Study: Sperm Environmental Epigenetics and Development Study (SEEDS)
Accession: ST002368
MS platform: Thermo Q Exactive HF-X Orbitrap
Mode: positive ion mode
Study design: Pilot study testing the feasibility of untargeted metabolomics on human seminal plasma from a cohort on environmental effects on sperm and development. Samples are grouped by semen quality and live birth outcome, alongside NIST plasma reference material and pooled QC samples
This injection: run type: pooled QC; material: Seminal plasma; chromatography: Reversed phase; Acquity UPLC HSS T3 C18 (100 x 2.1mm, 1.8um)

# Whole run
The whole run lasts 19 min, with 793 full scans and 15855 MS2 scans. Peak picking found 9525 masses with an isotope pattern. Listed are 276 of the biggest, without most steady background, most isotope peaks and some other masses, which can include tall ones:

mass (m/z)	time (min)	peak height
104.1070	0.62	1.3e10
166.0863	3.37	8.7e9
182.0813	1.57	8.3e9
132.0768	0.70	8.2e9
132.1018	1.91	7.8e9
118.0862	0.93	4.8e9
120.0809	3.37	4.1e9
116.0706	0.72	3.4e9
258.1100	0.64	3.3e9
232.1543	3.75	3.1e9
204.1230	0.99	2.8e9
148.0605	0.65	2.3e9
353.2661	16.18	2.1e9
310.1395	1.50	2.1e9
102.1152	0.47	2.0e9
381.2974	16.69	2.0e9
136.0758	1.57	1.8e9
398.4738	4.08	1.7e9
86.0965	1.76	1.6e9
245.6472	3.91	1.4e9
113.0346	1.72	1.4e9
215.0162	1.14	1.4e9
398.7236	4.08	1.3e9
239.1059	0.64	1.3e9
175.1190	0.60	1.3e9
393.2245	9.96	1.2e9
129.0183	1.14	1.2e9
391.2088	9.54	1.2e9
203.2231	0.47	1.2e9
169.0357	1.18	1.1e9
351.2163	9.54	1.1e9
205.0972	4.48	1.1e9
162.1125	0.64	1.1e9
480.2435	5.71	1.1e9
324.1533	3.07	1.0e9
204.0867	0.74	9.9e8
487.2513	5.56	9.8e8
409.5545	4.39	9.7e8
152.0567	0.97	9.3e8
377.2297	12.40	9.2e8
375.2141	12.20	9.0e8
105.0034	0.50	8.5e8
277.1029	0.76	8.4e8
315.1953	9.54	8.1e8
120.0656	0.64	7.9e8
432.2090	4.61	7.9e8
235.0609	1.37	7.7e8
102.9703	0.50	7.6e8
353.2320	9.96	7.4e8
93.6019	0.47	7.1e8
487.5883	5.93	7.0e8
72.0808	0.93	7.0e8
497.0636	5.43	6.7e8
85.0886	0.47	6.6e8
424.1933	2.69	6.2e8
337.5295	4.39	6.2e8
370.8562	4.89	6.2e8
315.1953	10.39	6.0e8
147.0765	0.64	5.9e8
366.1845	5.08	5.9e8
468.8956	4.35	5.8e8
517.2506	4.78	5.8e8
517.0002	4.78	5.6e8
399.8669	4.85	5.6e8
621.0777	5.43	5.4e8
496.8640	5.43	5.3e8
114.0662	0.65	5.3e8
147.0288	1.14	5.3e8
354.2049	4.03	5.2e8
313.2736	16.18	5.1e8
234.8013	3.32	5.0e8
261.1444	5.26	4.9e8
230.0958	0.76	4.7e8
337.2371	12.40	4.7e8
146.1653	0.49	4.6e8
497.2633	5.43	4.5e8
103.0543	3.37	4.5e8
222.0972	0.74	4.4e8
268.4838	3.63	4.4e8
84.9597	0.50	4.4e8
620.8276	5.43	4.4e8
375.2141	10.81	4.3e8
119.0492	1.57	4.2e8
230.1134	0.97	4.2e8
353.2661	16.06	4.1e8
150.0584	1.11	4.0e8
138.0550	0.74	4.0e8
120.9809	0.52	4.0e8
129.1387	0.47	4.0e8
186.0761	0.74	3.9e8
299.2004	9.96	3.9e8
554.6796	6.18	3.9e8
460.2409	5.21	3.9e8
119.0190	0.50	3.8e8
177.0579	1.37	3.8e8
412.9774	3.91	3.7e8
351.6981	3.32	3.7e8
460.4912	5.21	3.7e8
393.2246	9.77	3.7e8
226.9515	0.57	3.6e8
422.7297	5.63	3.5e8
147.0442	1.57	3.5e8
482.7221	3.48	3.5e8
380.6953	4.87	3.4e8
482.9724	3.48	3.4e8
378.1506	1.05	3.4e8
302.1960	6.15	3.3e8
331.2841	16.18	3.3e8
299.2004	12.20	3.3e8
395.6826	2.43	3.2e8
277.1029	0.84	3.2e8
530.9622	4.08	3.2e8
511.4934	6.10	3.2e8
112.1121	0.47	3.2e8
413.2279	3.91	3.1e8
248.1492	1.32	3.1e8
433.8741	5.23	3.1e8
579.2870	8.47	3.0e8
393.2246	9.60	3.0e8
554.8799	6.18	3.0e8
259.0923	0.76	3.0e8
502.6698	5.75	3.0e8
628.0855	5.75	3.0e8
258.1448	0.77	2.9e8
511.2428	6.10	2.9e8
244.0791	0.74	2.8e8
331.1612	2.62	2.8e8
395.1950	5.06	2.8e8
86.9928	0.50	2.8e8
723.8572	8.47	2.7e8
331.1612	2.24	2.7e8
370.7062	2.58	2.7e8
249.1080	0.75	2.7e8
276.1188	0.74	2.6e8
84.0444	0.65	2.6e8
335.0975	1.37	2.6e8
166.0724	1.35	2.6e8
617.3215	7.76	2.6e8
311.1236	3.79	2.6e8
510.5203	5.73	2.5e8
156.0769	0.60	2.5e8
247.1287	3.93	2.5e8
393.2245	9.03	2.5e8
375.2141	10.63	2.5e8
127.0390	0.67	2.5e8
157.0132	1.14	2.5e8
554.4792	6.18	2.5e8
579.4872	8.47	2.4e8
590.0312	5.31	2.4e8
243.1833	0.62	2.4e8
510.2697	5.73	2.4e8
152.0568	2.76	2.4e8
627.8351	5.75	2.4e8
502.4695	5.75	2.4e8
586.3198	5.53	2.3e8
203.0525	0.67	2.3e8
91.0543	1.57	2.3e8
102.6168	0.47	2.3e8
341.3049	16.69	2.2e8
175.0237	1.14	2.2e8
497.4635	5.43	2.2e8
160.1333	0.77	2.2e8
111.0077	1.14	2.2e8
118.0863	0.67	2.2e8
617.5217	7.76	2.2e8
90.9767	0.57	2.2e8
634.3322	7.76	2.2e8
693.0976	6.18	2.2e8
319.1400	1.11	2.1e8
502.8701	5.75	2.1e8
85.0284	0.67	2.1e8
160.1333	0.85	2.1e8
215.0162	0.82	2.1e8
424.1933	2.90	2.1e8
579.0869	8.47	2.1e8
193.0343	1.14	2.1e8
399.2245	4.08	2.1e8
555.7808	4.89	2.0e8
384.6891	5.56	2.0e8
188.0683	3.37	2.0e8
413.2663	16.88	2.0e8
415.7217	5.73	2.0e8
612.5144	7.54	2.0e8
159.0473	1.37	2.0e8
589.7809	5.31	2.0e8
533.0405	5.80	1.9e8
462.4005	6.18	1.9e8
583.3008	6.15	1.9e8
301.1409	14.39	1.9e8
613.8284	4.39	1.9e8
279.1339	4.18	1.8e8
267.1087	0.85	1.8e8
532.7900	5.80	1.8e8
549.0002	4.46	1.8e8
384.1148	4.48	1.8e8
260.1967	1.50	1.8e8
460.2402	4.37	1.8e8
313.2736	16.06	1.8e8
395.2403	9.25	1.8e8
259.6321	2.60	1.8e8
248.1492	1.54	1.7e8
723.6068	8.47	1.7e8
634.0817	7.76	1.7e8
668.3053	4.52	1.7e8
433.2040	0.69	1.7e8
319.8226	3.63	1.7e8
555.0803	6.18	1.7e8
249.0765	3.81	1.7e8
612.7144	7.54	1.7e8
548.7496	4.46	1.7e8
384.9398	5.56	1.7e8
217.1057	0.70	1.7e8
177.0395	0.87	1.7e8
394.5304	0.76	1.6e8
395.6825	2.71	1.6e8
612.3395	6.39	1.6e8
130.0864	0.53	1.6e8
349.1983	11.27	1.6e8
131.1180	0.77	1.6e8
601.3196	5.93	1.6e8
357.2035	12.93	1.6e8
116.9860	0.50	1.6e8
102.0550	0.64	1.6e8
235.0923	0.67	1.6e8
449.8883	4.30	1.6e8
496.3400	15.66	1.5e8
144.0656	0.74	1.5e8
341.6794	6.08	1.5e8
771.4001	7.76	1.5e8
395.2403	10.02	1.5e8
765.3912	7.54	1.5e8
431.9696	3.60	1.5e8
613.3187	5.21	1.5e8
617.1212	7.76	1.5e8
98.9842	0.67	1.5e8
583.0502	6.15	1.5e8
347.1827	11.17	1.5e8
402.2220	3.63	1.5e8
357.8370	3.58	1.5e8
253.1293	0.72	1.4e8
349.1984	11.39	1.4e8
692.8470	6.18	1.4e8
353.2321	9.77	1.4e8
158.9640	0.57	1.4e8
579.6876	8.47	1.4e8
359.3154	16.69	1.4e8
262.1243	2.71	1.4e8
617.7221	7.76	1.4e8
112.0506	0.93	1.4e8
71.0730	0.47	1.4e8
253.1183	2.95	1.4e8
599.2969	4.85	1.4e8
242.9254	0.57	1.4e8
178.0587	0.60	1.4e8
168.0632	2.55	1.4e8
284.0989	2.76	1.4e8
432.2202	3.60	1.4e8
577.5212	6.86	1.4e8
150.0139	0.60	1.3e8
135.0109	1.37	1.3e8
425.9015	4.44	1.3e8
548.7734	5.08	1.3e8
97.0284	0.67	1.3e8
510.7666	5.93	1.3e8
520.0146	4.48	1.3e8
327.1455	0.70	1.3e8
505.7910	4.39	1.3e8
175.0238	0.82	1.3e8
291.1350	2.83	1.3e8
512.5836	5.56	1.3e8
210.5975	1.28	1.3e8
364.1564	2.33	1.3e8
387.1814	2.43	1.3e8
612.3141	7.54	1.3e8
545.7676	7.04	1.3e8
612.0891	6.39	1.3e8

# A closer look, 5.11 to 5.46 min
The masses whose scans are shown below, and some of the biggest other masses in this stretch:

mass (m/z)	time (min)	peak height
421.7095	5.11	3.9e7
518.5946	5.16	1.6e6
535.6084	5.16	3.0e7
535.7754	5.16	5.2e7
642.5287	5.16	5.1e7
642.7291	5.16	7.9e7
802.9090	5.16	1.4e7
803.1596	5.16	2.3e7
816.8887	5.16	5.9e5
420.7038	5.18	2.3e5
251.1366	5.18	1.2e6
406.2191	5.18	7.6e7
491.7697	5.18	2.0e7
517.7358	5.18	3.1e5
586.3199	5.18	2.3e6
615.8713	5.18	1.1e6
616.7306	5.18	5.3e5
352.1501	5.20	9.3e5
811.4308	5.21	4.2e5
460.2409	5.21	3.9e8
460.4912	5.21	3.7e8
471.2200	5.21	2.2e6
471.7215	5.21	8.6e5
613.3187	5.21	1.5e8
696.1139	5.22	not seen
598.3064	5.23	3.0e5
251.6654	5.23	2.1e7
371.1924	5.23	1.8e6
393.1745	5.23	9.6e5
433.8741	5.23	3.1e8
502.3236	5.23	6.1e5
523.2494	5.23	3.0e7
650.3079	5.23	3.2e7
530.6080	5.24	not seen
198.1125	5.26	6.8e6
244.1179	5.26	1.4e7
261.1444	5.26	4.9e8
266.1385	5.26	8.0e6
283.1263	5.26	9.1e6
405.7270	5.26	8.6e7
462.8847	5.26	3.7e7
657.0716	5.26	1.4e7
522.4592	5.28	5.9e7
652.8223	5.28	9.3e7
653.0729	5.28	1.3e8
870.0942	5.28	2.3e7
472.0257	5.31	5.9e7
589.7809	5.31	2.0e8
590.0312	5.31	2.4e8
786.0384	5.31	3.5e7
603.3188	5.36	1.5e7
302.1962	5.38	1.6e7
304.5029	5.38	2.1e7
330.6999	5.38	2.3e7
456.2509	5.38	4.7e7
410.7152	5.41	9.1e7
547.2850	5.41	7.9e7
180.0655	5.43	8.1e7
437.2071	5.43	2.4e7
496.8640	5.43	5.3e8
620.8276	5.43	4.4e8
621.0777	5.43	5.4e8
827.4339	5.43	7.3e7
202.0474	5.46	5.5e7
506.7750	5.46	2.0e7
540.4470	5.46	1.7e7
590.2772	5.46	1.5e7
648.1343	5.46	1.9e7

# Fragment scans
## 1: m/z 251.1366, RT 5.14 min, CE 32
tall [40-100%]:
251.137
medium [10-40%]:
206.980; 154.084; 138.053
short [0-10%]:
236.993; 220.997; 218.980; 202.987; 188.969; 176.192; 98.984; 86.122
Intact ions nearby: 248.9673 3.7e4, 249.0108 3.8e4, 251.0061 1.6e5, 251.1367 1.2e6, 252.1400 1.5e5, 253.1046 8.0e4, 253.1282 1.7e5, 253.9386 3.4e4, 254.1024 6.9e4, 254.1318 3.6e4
Ion C11H20N2NaO3+, likely [M+Na]+ of C11H20N2O3; structure open. This scan alone may not settle the call. (p = 0.91)

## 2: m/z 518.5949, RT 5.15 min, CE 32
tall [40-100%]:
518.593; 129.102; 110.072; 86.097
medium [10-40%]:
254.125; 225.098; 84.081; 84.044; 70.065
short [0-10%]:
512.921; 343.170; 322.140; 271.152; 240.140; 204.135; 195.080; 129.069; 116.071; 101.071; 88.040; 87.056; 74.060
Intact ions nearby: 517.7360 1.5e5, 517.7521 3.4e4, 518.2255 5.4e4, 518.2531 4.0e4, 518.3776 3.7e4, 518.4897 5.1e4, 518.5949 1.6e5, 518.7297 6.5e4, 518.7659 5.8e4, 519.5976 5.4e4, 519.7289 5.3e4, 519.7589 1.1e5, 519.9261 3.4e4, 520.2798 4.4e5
Fragments with one fitting formula: 129.102 C6H13N2O+, 110.072 C5H8N3+, 86.097 C5H12N+, 84.081 C5H10N+, 84.044 C4H6NO+. Often a marker: 110.072 (histidine immonium), 86.097 (leucine or isoleucine immonium), 84.081 (lysine or pipecolate immonium); isomers are possible. Formula: undetermined. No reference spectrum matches. The spectrum may be mixed.

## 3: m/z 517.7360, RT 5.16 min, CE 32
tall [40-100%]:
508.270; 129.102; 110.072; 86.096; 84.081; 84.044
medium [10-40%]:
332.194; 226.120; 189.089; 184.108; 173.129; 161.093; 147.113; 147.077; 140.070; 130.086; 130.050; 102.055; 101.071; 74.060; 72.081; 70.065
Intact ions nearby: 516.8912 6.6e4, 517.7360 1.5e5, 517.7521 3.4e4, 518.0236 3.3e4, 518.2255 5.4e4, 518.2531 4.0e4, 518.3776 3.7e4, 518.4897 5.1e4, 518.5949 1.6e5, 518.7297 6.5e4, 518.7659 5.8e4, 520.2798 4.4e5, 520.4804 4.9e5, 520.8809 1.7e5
Fragments with one fitting formula: 129.102 C6H13N2O+, 110.072 C5H8N3+, 86.096 C5H12N+, 84.081 C5H10N+, 84.044 C4H6NO+. Often a marker: 110.072 (histidine immonium), 86.096 (leucine or isoleucine immonium), 84.081 (lysine or pipecolate immonium); isomers are possible. Formula: undetermined. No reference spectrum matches. The spectrum may be mixed.

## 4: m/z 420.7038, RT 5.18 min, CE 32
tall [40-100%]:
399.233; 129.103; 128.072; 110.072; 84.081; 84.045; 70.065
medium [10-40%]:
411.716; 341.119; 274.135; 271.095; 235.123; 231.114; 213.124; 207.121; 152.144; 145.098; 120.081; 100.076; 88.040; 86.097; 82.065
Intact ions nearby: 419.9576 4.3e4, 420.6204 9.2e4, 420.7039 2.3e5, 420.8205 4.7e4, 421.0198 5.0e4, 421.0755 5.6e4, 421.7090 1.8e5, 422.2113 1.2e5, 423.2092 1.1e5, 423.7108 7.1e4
Fragments with one fitting formula: 129.103 C6H13N2O+, 110.072 C5H8N3+, 84.081 C5H10N+, 84.045 C4H6NO+, 70.065 C4H8N+. Often a marker: 110.072 (histidine immonium), 84.081 (lysine or pipecolate immonium), 84.045 (glutamate or glutamine fragment); isomers are possible. Formula: undetermined. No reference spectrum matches. The spectrum may be mixed.

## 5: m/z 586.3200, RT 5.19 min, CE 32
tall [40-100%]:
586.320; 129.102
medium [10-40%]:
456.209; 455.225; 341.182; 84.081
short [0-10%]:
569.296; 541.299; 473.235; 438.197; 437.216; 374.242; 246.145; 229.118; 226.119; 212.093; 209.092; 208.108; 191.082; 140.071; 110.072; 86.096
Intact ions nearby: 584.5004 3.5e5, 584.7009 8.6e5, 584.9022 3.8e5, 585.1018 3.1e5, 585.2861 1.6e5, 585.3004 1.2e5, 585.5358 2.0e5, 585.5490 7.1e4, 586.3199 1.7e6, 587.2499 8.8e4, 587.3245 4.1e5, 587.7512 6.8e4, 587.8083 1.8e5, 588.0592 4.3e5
Ion C25H44N7O9+, likely [M+H]+ of C25H43N7O9; structure open. (p = 0.98)

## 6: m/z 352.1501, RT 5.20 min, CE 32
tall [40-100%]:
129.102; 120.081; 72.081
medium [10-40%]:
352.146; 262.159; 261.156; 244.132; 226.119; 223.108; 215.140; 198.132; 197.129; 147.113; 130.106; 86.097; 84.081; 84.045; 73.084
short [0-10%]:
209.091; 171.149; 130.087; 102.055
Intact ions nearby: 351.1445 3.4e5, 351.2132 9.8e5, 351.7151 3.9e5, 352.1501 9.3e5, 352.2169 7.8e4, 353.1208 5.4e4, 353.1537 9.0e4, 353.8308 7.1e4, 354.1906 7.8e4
Neutral losses: C5H7NO3 to 223.108. Ion C16H22N3O6+, likely [M+H]+ of C16H21N3O6; structure open. This scan alone may not settle the call. (p = 0.90).
Structure candidates for C16H21N3O6 [M+H]+, most likely first: NC(CCC(=O)NC(Cc1ccccc1)C(=O)NCC(=O)O)C(=O)O (in silico) 16%; Glu-Phe-Gly, NC(CCC(=O)O)C(=O)NC(Cc1ccccc1)C(=O)NCC(=O)O 3%; Gly-Phe-Glu, NCC(=O)NC(Cc1ccccc1)C(=O)NC(CCC(=O)O)C(=O)O 3%; not listed 78%

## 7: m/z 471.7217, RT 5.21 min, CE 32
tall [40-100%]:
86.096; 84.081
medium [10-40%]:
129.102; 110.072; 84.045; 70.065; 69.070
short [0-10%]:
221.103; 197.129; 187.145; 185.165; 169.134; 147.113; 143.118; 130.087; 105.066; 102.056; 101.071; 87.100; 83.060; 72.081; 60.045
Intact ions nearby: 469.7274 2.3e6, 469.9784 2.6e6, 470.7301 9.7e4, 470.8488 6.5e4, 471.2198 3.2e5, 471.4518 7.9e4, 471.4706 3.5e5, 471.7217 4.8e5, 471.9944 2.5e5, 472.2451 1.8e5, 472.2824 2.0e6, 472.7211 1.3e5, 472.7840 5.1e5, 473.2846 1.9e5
Fragments with one fitting formula: 129.102 C6H13N2O+, 110.072 C5H8N3+, 86.096 C5H12N+, 84.081 C5H10N+, 70.065 C4H8N+. Often a marker: 110.072 (histidine immonium), 86.096 (leucine or isoleucine immonium), 84.081 (lysine or pipecolate immonium); isomers are possible. Formula: undetermined. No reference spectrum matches. The spectrum may be mixed.

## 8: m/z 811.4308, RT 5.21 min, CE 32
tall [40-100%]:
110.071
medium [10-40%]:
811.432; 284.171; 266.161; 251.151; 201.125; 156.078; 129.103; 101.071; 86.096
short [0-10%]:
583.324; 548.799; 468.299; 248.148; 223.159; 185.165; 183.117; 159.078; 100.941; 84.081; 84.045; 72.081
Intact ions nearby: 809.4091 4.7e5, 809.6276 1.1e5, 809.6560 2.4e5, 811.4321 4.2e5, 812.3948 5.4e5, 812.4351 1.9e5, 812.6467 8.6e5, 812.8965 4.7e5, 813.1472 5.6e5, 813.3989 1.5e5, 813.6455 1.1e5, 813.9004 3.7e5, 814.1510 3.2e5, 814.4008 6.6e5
Fragments with one fitting formula: 110.071 C5H8N3+, 101.071 C4H9N2O+, 86.096 C5H12N+, 84.045 C4H6NO+, 72.081 C4H10N+. Often a marker: 110.071 (histidine immonium), 86.096 (leucine or isoleucine immonium); isomers are possible. Formula: undetermined. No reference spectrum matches.

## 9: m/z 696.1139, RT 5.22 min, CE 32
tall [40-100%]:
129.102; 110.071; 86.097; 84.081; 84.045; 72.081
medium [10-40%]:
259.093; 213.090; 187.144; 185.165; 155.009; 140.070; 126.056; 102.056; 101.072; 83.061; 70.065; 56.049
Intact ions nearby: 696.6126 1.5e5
Fragments with one fitting formula: 129.102 C6H13N2O+, 110.071 C5H8N3+, 86.097 C5H12N+, 84.081 C5H10N+, 72.081 C4H10N+. Often a marker: 110.071 (histidine immonium), 86.097 (leucine or isoleucine immonium), 84.081 (lysine or pipecolate immonium); isomers are possible. Tentative formulas, best first: C20H31N3O22P+, score 0.13. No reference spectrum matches.

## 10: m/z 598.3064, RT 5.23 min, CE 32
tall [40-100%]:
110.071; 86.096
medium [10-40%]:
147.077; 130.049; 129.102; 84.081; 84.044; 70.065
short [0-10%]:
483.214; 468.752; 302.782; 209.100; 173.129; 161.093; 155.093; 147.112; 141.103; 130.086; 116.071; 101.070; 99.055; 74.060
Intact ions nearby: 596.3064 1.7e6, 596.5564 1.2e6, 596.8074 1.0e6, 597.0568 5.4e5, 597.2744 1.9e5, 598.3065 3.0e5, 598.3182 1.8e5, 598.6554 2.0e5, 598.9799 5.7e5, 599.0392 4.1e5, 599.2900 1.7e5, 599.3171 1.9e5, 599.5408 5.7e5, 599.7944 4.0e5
Fragments with one fitting formula: 129.102 C6H13N2O+, 110.071 C5H8N3+, 86.096 C5H12N+, 84.081 C5H10N+, 70.065 C4H8N+. Often a marker: 110.071 (histidine immonium), 86.096 (leucine or isoleucine immonium), 84.081 (lysine or pipecolate immonium); isomers are possible. Tentative formulas, best first: C39H40N3O3+, score 0.35. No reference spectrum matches. The spectrum may be mixed.

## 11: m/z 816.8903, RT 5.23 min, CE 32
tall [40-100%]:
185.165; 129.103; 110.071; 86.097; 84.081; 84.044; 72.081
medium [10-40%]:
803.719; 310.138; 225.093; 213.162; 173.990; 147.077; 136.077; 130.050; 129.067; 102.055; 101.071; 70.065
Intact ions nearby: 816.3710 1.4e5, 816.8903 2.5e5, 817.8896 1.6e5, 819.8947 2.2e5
Fragments with one fitting formula: 110.071 C5H8N3+, 86.097 C5H12N+, 84.081 C5H10N+, 84.044 C4H6NO+, 72.081 C4H10N+. Often a marker: 110.071 (histidine immonium), 86.097 (leucine or isoleucine immonium), 84.081 (lysine or pipecolate immonium); isomers are possible. Formula: undetermined. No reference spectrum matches.

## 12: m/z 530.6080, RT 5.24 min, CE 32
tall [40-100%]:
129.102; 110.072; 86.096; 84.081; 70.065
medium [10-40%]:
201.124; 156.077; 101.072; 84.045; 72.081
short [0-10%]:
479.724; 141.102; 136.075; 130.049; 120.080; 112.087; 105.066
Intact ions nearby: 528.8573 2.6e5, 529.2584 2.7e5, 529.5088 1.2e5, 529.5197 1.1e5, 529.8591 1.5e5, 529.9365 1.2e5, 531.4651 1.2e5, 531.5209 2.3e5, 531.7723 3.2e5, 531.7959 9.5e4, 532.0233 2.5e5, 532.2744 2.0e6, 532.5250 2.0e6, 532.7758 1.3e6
Fragments with one fitting formula: 129.102 C6H13N2O+, 110.072 C5H8N3+, 86.096 C5H12N+, 84.081 C5H10N+, 70.065 C4H8N+. Often a marker: 110.072 (histidine immonium), 86.096 (leucine or isoleucine immonium), 84.081 (lysine or pipecolate immonium); isomers are possible. Formula: undetermined. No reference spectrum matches.

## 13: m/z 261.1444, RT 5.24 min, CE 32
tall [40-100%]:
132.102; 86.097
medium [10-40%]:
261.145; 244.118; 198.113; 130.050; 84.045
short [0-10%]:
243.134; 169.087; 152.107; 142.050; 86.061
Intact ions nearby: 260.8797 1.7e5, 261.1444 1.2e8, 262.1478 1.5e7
Level 2: gamma-Glutamylleucine | C11H20N2O5 | [M+H]+ | CC(C)CC(N=C(O)CCC(N)C(=O)O)C(=O)O No standard was run, so an isomer is possible.

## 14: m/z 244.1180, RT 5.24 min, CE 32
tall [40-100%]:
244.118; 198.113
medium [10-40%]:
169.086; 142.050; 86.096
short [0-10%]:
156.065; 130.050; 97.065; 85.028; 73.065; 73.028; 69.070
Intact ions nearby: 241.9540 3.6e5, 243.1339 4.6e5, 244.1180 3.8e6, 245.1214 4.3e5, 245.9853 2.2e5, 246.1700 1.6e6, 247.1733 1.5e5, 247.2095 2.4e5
Appears at about the same time as scan 13, and together they fit one molecule, C11H20N2O5, as [M+H]+ there and [M+H-NH3]+ here. So this ion is probably C11H18NO5+.

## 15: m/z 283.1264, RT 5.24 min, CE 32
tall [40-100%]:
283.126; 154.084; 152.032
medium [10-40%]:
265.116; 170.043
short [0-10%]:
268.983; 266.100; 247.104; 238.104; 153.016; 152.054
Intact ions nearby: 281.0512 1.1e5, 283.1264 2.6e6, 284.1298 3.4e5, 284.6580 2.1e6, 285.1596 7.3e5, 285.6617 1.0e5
Appears at about the same time as scan 13, and the two masses fit one molecule, C11H20N2O5, as [M+H]+ there and [M+Na]+ here. Neutral losses: H2O to 265.116, CH3NO to 238.104, C5H7NO3 to 154.084. [M+Na]+ of C11H20N2O5; a weak lead is gamma-Glutamylleucine, CC(C)CC(NC(=O)CCC(N)C(=O)O)C(=O)O or something close to it. (p = 0.54).
Structure candidates for C11H20N2O5 [M+Na]+, most likely first: gamma-Glutamylleucine, CC(C)CC(NC(=O)CCC(N)C(=O)O)C(=O)O 15%; gamma-Glu-Ile, CCC(C)C(NC(=O)CCC(N)C(=O)O)C(=O)O 5%; not listed 80%

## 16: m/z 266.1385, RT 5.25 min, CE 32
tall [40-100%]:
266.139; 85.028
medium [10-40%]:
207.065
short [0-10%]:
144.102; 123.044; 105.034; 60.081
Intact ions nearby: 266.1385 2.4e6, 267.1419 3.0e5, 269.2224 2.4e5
Level 2: Benzoyl-carnitine | C14H20NO4 | [M]+ | C[N+](C)(C)CC(CC(=O)O)OC(=O)c1ccccc1

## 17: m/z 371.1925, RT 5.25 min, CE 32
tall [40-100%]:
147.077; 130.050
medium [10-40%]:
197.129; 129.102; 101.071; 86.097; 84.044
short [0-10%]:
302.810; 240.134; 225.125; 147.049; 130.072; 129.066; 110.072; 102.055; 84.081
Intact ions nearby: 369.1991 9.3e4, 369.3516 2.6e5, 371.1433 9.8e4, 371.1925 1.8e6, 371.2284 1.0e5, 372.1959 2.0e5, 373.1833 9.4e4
Ion C16H27N4O6+, likely [M+H]+ of C16H26N4O6; structure open. (p = 0.80).
Structure candidates for C16H26N4O6 [M+H]+, most likely first: CC(C)CC(NC(=O)C1CCC(=O)N1)C(=O)NC(CCC(N)=O)C(=O)O (in silico) 7%; CCC(C)C(NC(=O)C1CCC(=O)N1)C(=O)NC(CCC(N)=O)C(=O)O (in silico) 5%; not listed 88%

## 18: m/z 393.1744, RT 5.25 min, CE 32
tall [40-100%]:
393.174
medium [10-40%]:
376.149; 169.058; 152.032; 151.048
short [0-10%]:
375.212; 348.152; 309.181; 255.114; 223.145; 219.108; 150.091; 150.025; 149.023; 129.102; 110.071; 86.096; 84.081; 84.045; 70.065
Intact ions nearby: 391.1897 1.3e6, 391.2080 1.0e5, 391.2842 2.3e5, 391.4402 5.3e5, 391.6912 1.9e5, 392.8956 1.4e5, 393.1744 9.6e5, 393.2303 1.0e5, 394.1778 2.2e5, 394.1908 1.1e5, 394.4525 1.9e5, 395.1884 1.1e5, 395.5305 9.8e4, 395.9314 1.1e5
Appears at about the same time as scan 17, and the two masses fit one molecule, C16H26N4O6, as [M+H]+ there and [M+Na]+ here. So this ion is probably C16H26N4NaO6+.

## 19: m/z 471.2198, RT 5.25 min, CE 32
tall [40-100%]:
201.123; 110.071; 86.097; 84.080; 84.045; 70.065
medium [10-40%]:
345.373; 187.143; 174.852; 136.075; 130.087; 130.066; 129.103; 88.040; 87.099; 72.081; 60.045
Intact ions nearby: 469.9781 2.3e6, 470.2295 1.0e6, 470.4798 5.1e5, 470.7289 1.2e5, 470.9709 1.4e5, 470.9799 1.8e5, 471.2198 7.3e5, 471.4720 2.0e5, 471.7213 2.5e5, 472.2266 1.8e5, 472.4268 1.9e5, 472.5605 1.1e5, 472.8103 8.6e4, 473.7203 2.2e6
Fragments with one fitting formula: 110.071 C5H8N3+, 86.097 C5H12N+, 84.080 C5H10N+, 84.045 C4H6NO+, 70.065 C4H8N+. Often a marker: 110.071 (histidine immonium), 86.097 (leucine or isoleucine immonium), 84.080 (lysine or pipecolate immonium); isomers are possible. Tentative formulas, best first: C19H31N6O8+, score 0.19. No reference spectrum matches. The spectrum may be mixed.

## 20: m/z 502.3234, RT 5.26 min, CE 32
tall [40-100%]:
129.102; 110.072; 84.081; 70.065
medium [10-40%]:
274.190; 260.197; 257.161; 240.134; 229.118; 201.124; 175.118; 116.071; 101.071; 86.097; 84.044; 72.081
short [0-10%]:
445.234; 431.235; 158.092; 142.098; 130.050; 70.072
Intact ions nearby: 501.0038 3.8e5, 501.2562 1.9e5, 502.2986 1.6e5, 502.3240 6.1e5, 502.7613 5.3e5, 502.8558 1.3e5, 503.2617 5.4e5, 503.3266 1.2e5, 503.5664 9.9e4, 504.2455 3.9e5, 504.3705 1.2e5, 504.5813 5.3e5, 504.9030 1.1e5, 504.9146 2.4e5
Ion C23H44N5O7+, likely [M+H]+ of C23H43N5O7; structure open. (p = 0.98)

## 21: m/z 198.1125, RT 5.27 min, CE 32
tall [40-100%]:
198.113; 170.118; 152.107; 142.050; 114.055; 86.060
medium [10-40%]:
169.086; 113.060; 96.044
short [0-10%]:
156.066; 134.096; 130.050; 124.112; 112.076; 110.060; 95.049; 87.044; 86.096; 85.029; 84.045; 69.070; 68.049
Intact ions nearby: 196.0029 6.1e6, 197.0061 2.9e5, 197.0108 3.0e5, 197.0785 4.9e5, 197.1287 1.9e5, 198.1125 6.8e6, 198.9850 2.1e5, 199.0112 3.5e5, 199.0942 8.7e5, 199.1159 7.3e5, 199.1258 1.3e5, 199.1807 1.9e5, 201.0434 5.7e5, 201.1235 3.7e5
Comes out with scan 13, which has this ion among its fragments, so it may be a piece formed before the scan. Without that clue: The ion is C10H16NO3+. (p = 0.99)

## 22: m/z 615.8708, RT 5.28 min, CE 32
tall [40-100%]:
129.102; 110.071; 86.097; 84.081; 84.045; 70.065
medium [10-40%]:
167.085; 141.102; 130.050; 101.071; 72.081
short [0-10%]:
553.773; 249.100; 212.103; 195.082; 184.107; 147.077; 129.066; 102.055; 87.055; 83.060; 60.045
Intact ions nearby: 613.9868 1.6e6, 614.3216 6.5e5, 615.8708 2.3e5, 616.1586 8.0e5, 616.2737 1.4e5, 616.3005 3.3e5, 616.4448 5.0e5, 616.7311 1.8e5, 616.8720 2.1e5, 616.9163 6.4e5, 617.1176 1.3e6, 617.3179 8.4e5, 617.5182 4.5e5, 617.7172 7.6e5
Fragments with one fitting formula: 129.102 C6H13N2O+, 110.071 C5H8N3+, 84.081 C5H10N+, 84.045 C4H6NO+, 70.065 C4H8N+. Often a marker: 110.071 (histidine immonium), 84.081 (lysine or pipecolate immonium), 84.045 (glutamate or glutamine fragment); isomers are possible. Formula: undetermined. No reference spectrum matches. The spectrum may be mixed.

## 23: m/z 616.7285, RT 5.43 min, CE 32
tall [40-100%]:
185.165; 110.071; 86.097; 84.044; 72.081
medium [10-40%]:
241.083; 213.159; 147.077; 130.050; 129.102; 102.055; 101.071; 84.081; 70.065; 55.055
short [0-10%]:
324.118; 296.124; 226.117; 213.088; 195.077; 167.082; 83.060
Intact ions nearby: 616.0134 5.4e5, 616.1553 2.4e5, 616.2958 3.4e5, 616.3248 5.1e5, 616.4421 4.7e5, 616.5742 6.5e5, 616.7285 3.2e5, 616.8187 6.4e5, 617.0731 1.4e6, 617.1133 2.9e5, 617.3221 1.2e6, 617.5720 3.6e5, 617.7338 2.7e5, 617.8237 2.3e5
Fragments with one fitting formula: 129.102 C6H13N2O+, 110.071 C5H8N3+, 86.097 C5H12N+, 84.044 C4H6NO+, 72.081 C4H10N+. Often a marker: 110.071 (histidine immonium), 86.097 (leucine or isoleucine immonium), 84.044 (glutamate or glutamine fragment); isomers are possible. Formula: undetermined. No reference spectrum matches. The spectrum may be mixed.

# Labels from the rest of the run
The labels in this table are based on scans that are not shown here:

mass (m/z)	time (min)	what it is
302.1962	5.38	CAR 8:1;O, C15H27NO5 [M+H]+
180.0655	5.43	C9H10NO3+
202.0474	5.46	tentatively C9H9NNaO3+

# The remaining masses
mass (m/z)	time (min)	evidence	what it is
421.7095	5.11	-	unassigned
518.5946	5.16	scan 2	unassigned
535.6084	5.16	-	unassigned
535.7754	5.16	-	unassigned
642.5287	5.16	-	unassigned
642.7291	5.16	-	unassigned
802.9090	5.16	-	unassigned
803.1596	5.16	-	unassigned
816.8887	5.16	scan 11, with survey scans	probably an isotope peak of 816.3883
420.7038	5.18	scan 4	unassigned
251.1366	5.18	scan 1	probably C11H20N2O3 [M+Na]+
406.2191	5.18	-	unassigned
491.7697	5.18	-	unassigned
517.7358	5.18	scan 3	unassigned
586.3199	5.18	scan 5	probably C25H43N7O9 [M+H]+
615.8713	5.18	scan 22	unassigned
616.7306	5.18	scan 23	unassigned
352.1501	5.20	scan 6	probably C16H21N3O6 [M+H]+
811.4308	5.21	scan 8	unassigned
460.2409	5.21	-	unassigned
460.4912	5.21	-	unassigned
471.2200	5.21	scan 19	unassigned
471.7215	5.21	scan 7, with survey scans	probably an isotope peak of 471.2200
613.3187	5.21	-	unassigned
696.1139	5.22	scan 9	unassigned
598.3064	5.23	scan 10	unassigned
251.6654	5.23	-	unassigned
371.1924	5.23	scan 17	probably C16H26N4O6 [M+H]+
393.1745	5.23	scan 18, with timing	probably [M+Na]+ of the molecule that gives 371.1924 (C16H26N4O6)
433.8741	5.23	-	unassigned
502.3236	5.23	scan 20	probably C23H43N5O7 [M+H]+
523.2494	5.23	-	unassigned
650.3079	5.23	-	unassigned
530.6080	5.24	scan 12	unassigned
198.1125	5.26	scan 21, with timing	C10H16NO3+, probably an in-source fragment of the molecule that gives 261.1444 (putatively gamma-Glutamylleucine or an isomer)
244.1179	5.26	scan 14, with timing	probably [M+H-NH3]+ of the molecule that gives 261.1444 (putatively gamma-Glutamylleucine or an isomer)
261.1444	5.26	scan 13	putatively gamma-Glutamylleucine or an isomer, C11H20N2O5 [M+H]+
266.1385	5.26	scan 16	putatively Benzoyl-carnitine, C14H20NO4 [M]+
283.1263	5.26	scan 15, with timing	probably [M+Na]+ of the molecule that gives 261.1444 (putatively gamma-Glutamylleucine or an isomer)
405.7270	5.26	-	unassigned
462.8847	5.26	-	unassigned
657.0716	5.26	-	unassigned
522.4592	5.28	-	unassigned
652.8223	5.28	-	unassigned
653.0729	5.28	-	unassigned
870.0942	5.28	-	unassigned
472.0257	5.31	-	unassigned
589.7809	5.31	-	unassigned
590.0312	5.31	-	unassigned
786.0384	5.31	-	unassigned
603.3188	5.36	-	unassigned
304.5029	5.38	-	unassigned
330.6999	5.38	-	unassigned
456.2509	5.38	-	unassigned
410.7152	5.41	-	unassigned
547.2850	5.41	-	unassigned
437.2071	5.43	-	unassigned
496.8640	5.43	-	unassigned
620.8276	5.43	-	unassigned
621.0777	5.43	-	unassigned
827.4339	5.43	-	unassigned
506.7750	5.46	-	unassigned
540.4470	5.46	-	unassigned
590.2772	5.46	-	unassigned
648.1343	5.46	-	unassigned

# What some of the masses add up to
- At 5.23 min, 2 masses probably come from one molecule, C16H26N4O6: 371.1924 [M+H]+ and 393.1745 [M+Na]+.
- At 5.26 min, 4 masses probably come from one molecule, putatively gamma-Glutamylleucine or an isomer (C11H20N2O5): 261.1444 [M+H]+, 283.1263 [M+Na]+, 244.1179 [M+H-NH3]+ and 198.1125 fragment.